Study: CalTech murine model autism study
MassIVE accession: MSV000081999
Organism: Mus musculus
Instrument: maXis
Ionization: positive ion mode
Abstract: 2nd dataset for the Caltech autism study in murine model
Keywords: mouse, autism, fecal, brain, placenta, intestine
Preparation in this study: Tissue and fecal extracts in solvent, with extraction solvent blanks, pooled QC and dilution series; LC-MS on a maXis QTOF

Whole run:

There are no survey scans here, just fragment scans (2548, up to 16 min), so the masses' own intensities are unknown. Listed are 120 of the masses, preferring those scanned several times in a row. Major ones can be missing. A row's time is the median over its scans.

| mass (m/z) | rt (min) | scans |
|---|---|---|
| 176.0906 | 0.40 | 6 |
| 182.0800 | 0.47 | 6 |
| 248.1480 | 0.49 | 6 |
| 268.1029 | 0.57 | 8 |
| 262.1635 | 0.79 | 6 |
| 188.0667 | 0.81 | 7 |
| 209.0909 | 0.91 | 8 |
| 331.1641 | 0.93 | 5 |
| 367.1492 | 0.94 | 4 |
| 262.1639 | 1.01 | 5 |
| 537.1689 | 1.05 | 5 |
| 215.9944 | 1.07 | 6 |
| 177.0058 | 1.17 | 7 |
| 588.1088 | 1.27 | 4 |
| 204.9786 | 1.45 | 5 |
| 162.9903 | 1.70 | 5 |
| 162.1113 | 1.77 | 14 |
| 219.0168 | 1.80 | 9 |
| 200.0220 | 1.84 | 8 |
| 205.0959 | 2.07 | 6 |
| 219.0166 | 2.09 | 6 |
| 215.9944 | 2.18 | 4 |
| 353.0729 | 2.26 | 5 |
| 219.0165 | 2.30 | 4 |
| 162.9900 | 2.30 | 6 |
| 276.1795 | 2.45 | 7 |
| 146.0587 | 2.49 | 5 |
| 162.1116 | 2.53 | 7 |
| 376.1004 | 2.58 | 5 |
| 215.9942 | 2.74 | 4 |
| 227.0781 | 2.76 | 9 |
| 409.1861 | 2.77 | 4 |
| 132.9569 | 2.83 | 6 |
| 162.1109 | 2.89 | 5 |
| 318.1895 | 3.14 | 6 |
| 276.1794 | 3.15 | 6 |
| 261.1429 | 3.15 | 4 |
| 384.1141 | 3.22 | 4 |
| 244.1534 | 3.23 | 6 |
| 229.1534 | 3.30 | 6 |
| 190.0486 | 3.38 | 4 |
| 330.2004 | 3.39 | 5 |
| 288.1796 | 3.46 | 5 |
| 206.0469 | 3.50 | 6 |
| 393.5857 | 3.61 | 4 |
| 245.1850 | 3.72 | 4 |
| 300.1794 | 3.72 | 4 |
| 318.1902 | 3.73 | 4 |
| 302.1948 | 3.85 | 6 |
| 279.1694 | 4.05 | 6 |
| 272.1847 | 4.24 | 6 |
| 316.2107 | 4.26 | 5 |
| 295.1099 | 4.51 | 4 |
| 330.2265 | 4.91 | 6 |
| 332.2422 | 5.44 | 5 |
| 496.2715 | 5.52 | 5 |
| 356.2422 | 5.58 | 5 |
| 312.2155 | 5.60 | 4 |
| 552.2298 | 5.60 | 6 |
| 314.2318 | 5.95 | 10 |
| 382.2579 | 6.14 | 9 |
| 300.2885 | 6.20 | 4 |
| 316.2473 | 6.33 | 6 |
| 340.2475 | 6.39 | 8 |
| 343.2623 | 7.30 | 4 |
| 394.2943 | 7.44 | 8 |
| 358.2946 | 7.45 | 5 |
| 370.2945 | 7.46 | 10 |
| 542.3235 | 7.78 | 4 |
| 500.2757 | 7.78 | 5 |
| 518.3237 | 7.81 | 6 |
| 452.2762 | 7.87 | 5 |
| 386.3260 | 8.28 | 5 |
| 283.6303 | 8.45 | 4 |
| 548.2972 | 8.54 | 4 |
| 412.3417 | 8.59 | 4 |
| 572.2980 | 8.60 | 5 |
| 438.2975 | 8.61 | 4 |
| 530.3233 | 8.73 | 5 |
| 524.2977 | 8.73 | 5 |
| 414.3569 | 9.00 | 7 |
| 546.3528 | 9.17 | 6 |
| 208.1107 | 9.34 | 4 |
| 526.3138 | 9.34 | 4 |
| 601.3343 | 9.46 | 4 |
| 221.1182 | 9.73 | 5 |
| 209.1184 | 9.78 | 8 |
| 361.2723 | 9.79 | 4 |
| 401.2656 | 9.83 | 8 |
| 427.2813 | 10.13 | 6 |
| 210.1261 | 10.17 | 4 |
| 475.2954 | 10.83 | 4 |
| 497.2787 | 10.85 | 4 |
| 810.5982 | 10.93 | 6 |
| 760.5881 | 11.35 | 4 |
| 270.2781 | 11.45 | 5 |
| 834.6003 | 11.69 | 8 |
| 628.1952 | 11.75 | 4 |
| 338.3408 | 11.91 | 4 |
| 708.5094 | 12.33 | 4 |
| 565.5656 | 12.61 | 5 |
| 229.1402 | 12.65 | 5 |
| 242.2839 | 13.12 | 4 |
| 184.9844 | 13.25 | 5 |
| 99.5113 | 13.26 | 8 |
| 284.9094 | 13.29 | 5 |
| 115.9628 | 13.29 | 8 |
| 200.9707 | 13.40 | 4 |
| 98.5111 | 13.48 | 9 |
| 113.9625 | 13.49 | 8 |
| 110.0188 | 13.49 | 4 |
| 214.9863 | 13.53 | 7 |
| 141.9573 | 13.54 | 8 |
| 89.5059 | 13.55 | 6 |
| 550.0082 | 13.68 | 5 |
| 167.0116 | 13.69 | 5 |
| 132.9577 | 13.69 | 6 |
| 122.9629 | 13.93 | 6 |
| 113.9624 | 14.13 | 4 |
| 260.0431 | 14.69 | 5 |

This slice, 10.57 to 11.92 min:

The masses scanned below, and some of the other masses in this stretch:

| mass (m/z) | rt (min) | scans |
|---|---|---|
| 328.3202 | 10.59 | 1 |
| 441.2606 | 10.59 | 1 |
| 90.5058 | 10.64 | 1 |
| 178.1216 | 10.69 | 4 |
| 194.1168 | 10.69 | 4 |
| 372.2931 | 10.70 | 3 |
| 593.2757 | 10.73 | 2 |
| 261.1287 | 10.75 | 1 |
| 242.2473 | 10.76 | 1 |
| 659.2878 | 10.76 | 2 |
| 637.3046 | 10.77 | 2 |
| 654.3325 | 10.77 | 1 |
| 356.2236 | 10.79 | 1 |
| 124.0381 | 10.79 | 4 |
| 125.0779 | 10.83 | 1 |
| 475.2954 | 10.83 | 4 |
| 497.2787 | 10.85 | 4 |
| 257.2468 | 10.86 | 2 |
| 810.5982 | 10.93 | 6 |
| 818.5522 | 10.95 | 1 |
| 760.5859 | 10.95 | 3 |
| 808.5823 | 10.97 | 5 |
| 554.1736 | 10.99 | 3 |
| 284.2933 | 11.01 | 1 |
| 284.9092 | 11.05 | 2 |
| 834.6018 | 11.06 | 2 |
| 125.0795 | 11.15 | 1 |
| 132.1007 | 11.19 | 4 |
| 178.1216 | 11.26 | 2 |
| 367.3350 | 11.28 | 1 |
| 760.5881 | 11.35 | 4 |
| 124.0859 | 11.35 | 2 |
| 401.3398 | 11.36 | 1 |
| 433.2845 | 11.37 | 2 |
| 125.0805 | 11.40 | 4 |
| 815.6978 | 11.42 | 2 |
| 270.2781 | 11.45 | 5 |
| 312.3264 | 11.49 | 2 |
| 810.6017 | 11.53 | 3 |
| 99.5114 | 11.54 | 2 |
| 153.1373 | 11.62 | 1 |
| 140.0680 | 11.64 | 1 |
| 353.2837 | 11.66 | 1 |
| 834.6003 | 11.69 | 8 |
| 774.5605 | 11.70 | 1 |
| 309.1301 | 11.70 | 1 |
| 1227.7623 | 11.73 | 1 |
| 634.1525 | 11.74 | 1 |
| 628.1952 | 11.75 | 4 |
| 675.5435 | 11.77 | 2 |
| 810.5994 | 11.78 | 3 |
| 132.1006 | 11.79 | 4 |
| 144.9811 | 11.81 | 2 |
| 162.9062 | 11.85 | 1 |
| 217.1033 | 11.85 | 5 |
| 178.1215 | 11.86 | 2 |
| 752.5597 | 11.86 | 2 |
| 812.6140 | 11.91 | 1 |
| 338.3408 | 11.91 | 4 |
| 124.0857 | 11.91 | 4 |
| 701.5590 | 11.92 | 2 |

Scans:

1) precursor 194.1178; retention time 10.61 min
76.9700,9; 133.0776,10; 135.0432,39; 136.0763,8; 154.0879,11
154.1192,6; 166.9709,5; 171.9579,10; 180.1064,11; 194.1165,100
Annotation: Best ion formula, uncertain: C11H16NO2+.

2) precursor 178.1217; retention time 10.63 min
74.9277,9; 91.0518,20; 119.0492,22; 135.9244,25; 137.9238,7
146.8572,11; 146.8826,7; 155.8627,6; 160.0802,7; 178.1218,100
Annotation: Ion formula C11H16NO+; adduct and structure open. This scan alone may not settle the call.

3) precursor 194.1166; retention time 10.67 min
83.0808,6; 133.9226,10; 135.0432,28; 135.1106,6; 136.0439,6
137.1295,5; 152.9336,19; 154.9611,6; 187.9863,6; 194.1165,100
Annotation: Best ion formula, uncertain: C11H16NO2+.

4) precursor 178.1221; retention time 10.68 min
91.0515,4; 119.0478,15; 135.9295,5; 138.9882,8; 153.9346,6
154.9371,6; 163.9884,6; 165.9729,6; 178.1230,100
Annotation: Ion formula C11H16NO+; adduct and structure open.

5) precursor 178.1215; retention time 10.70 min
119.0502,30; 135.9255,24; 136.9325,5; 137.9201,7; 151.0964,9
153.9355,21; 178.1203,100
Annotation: Ion formula C11H16NO+; adduct and structure open. This scan alone may not settle the call.

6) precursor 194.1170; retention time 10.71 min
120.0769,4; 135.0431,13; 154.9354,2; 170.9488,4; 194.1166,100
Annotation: Best ion formula, uncertain: C11H16NO2+.
Peak assignments:
- 194.1166 = C11H16NO2+ precursor
- 135.0431 = C8H7O2+ (loss of C3H9N)

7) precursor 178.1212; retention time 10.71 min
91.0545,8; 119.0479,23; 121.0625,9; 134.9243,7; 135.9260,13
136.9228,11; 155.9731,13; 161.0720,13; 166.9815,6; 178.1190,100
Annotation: Precursor loses C3H9N to 119.0479. By mass alone: 91.0545 C7H7+. Formula: undetermined. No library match.

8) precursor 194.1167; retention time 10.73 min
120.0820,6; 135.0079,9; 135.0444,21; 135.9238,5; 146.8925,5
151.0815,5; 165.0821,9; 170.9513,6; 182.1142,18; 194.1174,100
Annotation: Best ion formula, uncertain: C11H16NO2+.

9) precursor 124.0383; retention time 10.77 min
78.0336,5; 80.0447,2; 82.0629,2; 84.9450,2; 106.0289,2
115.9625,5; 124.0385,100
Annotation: Best ion formula, uncertain: C6H6NO2+. This scan alone may not settle the call.

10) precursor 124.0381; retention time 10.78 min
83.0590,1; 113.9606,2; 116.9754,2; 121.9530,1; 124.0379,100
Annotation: Best ion formula, uncertain: C6H6NO2+. This scan alone may not settle the call.

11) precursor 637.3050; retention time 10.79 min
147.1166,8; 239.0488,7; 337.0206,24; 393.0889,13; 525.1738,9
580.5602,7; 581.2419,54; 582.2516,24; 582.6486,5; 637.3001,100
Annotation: Best ion formula, uncertain: C23H46N6NaO13+. This scan alone may not settle the call.

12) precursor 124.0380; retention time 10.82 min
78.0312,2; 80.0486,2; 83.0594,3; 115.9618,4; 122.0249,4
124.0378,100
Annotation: Best ion formula, uncertain: C6H6NO2+.

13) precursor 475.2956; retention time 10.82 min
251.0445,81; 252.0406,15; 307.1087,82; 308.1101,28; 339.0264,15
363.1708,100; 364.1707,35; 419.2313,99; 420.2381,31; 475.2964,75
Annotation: Ion C28H44O4P+, likely [M+H]+ of C28H43O4P; structure open.
Structure candidates for C28H43O4P [M+H]+, most likely first:
- CC(C)(C)CC(C)(C)c1ccc(OP(=O)(O)Oc2ccc(C(C)(C)CC(C)(C)C)cc2)cc1 (12%)
- bis(2,4-ditert-butylphenyl) hydrogen phosphate, CC(C)(C)c1ccc(OP(=O)(O)Oc2ccc(C(C)(C)C)cc2C(C)(C)C)c(C(C)(C)C)c1 (6%)
- not listed (82%)
Peak assignments:
- 475.2964 = C28H44O4P+ precursor
- 419.2313 = C24H36O4P+ (loss of C4H8)
- 363.1708 = C20H28O4P+
- 307.1087 = C16H20O4P+
- 251.0445 = C12H12O4P+

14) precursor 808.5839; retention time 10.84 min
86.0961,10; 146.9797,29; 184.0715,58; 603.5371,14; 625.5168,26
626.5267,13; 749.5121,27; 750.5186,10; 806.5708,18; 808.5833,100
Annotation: Tentatively the lipid PC 38:5 (C46H82NO8P, [M+H]+). This scan alone may not settle the call.
Peak assignments:
- 808.5833 = C46H83NO8P+ precursor
- 749.5121 = C43H74O8P+ (loss of C3H9N)
- 184.0715 = C5H15NO4P+
- 86.0961 = C5H12N+

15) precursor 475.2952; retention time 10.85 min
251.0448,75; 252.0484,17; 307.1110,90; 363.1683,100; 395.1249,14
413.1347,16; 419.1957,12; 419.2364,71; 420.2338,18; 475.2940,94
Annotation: Best ion formula, uncertain: C28H44O4P+.

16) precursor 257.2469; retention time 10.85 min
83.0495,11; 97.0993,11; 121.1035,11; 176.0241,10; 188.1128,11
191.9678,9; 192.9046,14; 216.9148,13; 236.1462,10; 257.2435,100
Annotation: Ion formula C16H33O2+; adduct and structure open. This scan alone may not settle the call.

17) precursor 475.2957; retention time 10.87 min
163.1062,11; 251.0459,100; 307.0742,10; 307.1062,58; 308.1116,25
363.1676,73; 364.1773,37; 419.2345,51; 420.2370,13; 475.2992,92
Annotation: Precursor loses C4H8 to 419.2345. Tentative formulas, best first: C28H44O4P+, score 0.35. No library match.

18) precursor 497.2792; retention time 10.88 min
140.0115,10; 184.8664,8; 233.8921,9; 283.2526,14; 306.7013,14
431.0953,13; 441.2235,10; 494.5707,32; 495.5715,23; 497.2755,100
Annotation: Elutes with scan 13, and the two masses fit one molecule, C28H43O4P, as [M+H]+ there and [M+Na]+ here. That would make the ion C28H43NaO4P+.

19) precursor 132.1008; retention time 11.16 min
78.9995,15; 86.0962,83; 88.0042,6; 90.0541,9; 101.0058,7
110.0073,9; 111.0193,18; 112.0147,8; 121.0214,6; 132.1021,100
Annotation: Ion C6H14NO2+, likely [M+H]+ of C6H13NO2; structure open. Likely class: Carboxylic acids and derivatives. This scan alone may not settle the call.
Structure candidates for C6H13NO2 [M+H]+, most likely first:
- Leucine, CC(C)CC(N)C(=O)O (45%)
- Isoleucine, CCC(C)C(N)C(=O)O (9%)
- not listed (46%)
Peak assignments:
- 132.1021 = C6H14NO2+ precursor
- 90.0541 = C3H8NO2+ (loss of C3H6)
- 86.0962 = C5H12N+ (loss of CH2O2)

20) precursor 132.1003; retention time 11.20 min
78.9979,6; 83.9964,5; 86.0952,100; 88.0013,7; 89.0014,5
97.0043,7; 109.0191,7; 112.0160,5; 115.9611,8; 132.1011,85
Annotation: Tentatively Leucine, CC(C)CC(N)C(=O)O or a related isomer (C6H13NO2, [M+H]+). Likely class: Carboxylic acids and derivatives.
Peak assignments:
- 132.1011 = C6H14NO2+ precursor
- 86.0952 = C5H12N+ (loss of CH2O2)

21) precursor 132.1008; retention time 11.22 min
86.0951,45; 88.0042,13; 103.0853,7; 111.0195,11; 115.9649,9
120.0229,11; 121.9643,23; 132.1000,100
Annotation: Ion formula C6H14NO2+; adduct and structure open. This scan alone may not settle the call.

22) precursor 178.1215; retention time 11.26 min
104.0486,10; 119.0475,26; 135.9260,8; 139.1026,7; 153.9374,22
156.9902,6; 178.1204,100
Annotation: Ion formula C11H16NO+; adduct and structure open.

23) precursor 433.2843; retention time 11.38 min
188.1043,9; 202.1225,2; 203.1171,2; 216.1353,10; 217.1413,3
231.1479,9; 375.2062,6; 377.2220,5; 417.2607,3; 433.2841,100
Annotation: Ion C28H37N2O2+, likely [M+H]+ of C28H36N2O2; structure open. Likely class: Quinolines and derivatives.
Structure candidates for C28H36N2O2 [M+H]+, most likely first:
- CCOc1ccc2c(c1)C(C)=CC(C)(C)N2c1cc(OCC)cc2c1NC(C)(C)C=C2C (61%)
- not listed (39%)
Peak assignments:
- 433.2841 = C28H37N2O2+ precursor
- 377.2220 = C24H29N2O2+ (loss of C4H8)
- 375.2062 = C24H27N2O2+ (loss of C4H10)
- 231.1479 = C14H19N2O+
- 216.1353 = C14H18NO+
- 203.1171 = C12H15N2O+
- 202.1225 = C13H16NO+
- 188.1043 = C12H14NO+

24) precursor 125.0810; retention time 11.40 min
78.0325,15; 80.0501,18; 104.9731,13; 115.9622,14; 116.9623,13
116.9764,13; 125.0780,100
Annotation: Best ion formula, uncertain: C5H9N4+. This scan alone may not settle the call.

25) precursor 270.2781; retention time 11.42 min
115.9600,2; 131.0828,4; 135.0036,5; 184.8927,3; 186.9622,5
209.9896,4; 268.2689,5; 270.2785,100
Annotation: Ion formula C17H36NO+; adduct and structure open. This scan alone may not settle the call.

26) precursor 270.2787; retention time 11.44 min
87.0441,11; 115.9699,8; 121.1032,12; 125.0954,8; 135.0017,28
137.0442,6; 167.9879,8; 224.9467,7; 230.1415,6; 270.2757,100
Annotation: Best ion formula, uncertain: C17H36NO+. This scan alone may not settle the call.

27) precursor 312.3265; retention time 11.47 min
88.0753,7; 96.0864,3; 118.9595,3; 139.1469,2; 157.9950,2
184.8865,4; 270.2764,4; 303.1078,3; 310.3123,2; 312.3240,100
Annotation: Best ion formula, uncertain: C20H42NO+. This scan alone may not settle the call.

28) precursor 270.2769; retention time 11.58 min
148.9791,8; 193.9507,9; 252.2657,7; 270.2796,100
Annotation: Best ion formula, uncertain: C17H36NO+.

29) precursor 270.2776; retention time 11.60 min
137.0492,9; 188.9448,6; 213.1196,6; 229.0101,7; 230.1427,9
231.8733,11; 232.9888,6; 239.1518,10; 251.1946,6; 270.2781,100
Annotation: Best ion formula, uncertain: C17H36NO+. This scan alone may not settle the call.

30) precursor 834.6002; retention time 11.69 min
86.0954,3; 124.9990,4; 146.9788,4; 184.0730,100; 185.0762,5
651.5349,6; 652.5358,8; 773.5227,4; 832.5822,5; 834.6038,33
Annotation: Ion C48H85NO8P+, likely [M+H]+ of C48H84NO8P; structure open. Likely class: Glycerophospholipids.
Peak assignments:
- 834.6038 = C48H85NO8P+ precursor
- 651.5349 = C43H71O4+
- 124.9990 = C2H6O4P+

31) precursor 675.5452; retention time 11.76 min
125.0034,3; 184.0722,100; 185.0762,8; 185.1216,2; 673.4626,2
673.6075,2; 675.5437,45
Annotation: Likely the lipid SM 32:1;O2 (C37H75N2O6P, [M+H]+). This scan alone may not settle the call.
Peak assignments:
- 675.5437 = C37H76N2O6P+ precursor
- 184.0722 = C5H15NO4P+

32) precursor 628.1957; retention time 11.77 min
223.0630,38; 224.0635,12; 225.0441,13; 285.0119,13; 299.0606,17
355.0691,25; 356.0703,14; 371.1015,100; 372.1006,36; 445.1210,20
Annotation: Reads as siloxane background ion.

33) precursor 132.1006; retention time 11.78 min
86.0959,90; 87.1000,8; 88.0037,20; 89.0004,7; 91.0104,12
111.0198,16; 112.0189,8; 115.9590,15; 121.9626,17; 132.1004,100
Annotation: Ion C6H14NO2+, likely [M+H]+ of C6H13NO2; structure open. This scan alone may not settle the call.
Structure candidates for C6H13NO2 [M+H]+, most likely first:
- Leucine, CC(C)CC(N)C(=O)O (16%)
- Isoleucine, CCC(C)C(N)C(=O)O (4%)
- not listed (80%)
Peak assignments:
- 132.1004 = C6H14NO2+ precursor
- 86.0959 = C5H12N+ (loss of CH2O2)

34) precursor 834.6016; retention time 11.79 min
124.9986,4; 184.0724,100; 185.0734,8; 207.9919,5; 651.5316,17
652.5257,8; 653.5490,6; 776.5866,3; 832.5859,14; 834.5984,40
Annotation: Likely the lipid PC 40:6 (C48H84NO8P, [M+H]+).
Peak assignments:
- 834.5984 = C48H85NO8P+ precursor
- 184.0724 = C5H15NO4P+
- 124.9986 = C2H6O4P+

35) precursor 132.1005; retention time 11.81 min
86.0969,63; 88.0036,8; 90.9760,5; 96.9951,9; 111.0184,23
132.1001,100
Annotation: Ion C6H14NO2+, likely [M+H]+ of C6H13NO2; structure open.
Structure candidates for C6H13NO2 [M+H]+, most likely first:
- Isoleucine, CCC(C)C(N)C(=O)O (27%)
- not listed (73%)
Peak assignments:
- 132.1001 = C6H14NO2+ precursor
- 86.0969 = C5H12N+ (loss of CH2O2)

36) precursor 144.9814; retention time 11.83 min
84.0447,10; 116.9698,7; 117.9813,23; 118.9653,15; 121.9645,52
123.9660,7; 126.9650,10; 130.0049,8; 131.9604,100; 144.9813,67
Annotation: Best ion formula, uncertain: C2H7ClO3P+. This scan alone may not settle the call. Much of the strong signal is not assigned to this ion.

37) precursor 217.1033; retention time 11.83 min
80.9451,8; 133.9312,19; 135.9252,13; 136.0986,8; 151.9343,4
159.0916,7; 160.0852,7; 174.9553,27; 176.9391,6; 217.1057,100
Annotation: Reads as inorganic or metal-containing ion. This scan alone may not settle the call.

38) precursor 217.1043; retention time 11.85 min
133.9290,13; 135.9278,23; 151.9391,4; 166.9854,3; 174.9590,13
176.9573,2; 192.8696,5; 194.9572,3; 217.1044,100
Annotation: Reads as inorganic or metal-containing ion. This scan alone may not settle the call.

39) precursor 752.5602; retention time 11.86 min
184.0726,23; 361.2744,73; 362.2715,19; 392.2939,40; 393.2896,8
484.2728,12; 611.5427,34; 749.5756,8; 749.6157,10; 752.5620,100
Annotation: Precursor loses C2H8NO4P to 611.5427. Formula: undetermined. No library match.

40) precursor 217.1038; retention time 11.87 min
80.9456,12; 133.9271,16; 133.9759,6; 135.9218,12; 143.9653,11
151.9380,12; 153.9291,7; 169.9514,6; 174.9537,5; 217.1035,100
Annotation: Reads as inorganic or metal-containing ion. This scan alone may not settle the call.

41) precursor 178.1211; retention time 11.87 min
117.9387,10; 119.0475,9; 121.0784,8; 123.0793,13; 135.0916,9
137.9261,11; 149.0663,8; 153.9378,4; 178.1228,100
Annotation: Best ion formula, uncertain: C11H16NO+. This scan alone may not settle the call.

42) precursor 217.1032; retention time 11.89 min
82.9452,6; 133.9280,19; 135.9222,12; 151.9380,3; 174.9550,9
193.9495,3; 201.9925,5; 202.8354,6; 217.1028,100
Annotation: Reads as inorganic or metal-containing ion. This scan alone may not settle the call.

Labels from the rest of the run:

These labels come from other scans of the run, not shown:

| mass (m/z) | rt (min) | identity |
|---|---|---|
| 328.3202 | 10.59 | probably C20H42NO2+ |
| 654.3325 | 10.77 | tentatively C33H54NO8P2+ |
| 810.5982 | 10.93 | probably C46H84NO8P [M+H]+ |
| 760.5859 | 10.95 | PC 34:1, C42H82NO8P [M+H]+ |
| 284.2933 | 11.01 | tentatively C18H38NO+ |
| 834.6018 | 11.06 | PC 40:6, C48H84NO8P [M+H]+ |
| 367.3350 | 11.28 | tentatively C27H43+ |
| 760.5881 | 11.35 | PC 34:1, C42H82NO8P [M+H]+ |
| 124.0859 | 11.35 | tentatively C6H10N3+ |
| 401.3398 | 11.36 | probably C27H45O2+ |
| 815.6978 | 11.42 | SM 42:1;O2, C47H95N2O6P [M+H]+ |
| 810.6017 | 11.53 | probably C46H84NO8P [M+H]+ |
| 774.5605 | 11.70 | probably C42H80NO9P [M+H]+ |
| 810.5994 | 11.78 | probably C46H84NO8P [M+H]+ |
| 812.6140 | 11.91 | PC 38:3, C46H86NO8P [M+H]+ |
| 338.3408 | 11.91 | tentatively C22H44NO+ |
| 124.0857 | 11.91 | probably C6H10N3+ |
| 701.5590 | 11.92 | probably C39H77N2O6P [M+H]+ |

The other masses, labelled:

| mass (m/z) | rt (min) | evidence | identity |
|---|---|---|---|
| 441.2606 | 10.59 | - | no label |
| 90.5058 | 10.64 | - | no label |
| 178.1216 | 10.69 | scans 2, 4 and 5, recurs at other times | probably C11H16NO+ (perhaps background, or a peak's tail) |
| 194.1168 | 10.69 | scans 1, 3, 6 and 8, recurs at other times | tentatively C11H16NO2+ (perhaps background, or a peak's tail) |
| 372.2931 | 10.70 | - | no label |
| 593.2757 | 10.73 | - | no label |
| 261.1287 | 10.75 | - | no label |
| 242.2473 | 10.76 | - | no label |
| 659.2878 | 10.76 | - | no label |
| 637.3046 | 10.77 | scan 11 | tentatively C23H46N6NaO13+ |
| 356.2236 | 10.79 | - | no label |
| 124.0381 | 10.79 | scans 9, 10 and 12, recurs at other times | tentatively C6H6NO2+ (perhaps background, or a peak's tail) |
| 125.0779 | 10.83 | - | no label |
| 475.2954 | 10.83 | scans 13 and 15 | probably C28H43O4P [M+H]+ |
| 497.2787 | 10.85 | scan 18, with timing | probably [M+Na]+ of the molecule that gives 475.2954 (C28H43O4P) |
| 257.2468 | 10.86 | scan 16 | probably C16H33O2+ |
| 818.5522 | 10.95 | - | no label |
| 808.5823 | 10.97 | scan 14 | tentatively PC 38:5, C46H82NO8P [M+H]+ |
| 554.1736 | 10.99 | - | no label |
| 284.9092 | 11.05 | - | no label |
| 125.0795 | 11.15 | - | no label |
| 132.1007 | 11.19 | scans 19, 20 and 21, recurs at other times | tentatively Leucine or an isomer, C6H13NO2 [M+H]+ (perhaps background, or a peak's tail) |
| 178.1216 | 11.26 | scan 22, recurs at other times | probably C11H16NO+ (perhaps background, or a peak's tail) |
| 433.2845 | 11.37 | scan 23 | probably C28H36N2O2 [M+H]+ |
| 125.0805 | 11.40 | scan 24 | tentatively C5H9N4+ |
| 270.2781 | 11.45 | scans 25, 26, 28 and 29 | probably C17H36NO+ |
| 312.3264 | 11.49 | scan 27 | tentatively C20H42NO+ |
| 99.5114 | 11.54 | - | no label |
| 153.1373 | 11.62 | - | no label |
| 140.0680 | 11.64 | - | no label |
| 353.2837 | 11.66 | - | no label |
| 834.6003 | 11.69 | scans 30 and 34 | likely PC 40:6, C48H84NO8P [M+H]+ |
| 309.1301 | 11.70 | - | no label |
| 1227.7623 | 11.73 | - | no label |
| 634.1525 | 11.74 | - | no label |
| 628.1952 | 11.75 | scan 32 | probably a siloxane background ion |
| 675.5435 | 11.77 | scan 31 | likely SM 32:1;O2, C37H75N2O6P [M+H]+ |
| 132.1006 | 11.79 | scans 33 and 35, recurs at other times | probably C6H13NO2 [M+H]+ (perhaps background, or a peak's tail) |
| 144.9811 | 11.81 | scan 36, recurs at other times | tentatively C2H7ClO3P+ (the spectrum may be mixed) (perhaps background, or a peak's tail) |
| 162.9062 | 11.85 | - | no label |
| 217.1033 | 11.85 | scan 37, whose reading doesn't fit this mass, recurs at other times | no label (perhaps background, or a peak's tail) |
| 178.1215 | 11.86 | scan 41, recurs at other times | tentatively C11H16NO+ (perhaps background, or a peak's tail) |
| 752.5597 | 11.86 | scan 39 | no label |

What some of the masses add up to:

- At 10.83 min, 2 masses probably come from one molecule, C28H43O4P: 475.2954 [M+H]+ and 497.2787 [M+Na]+.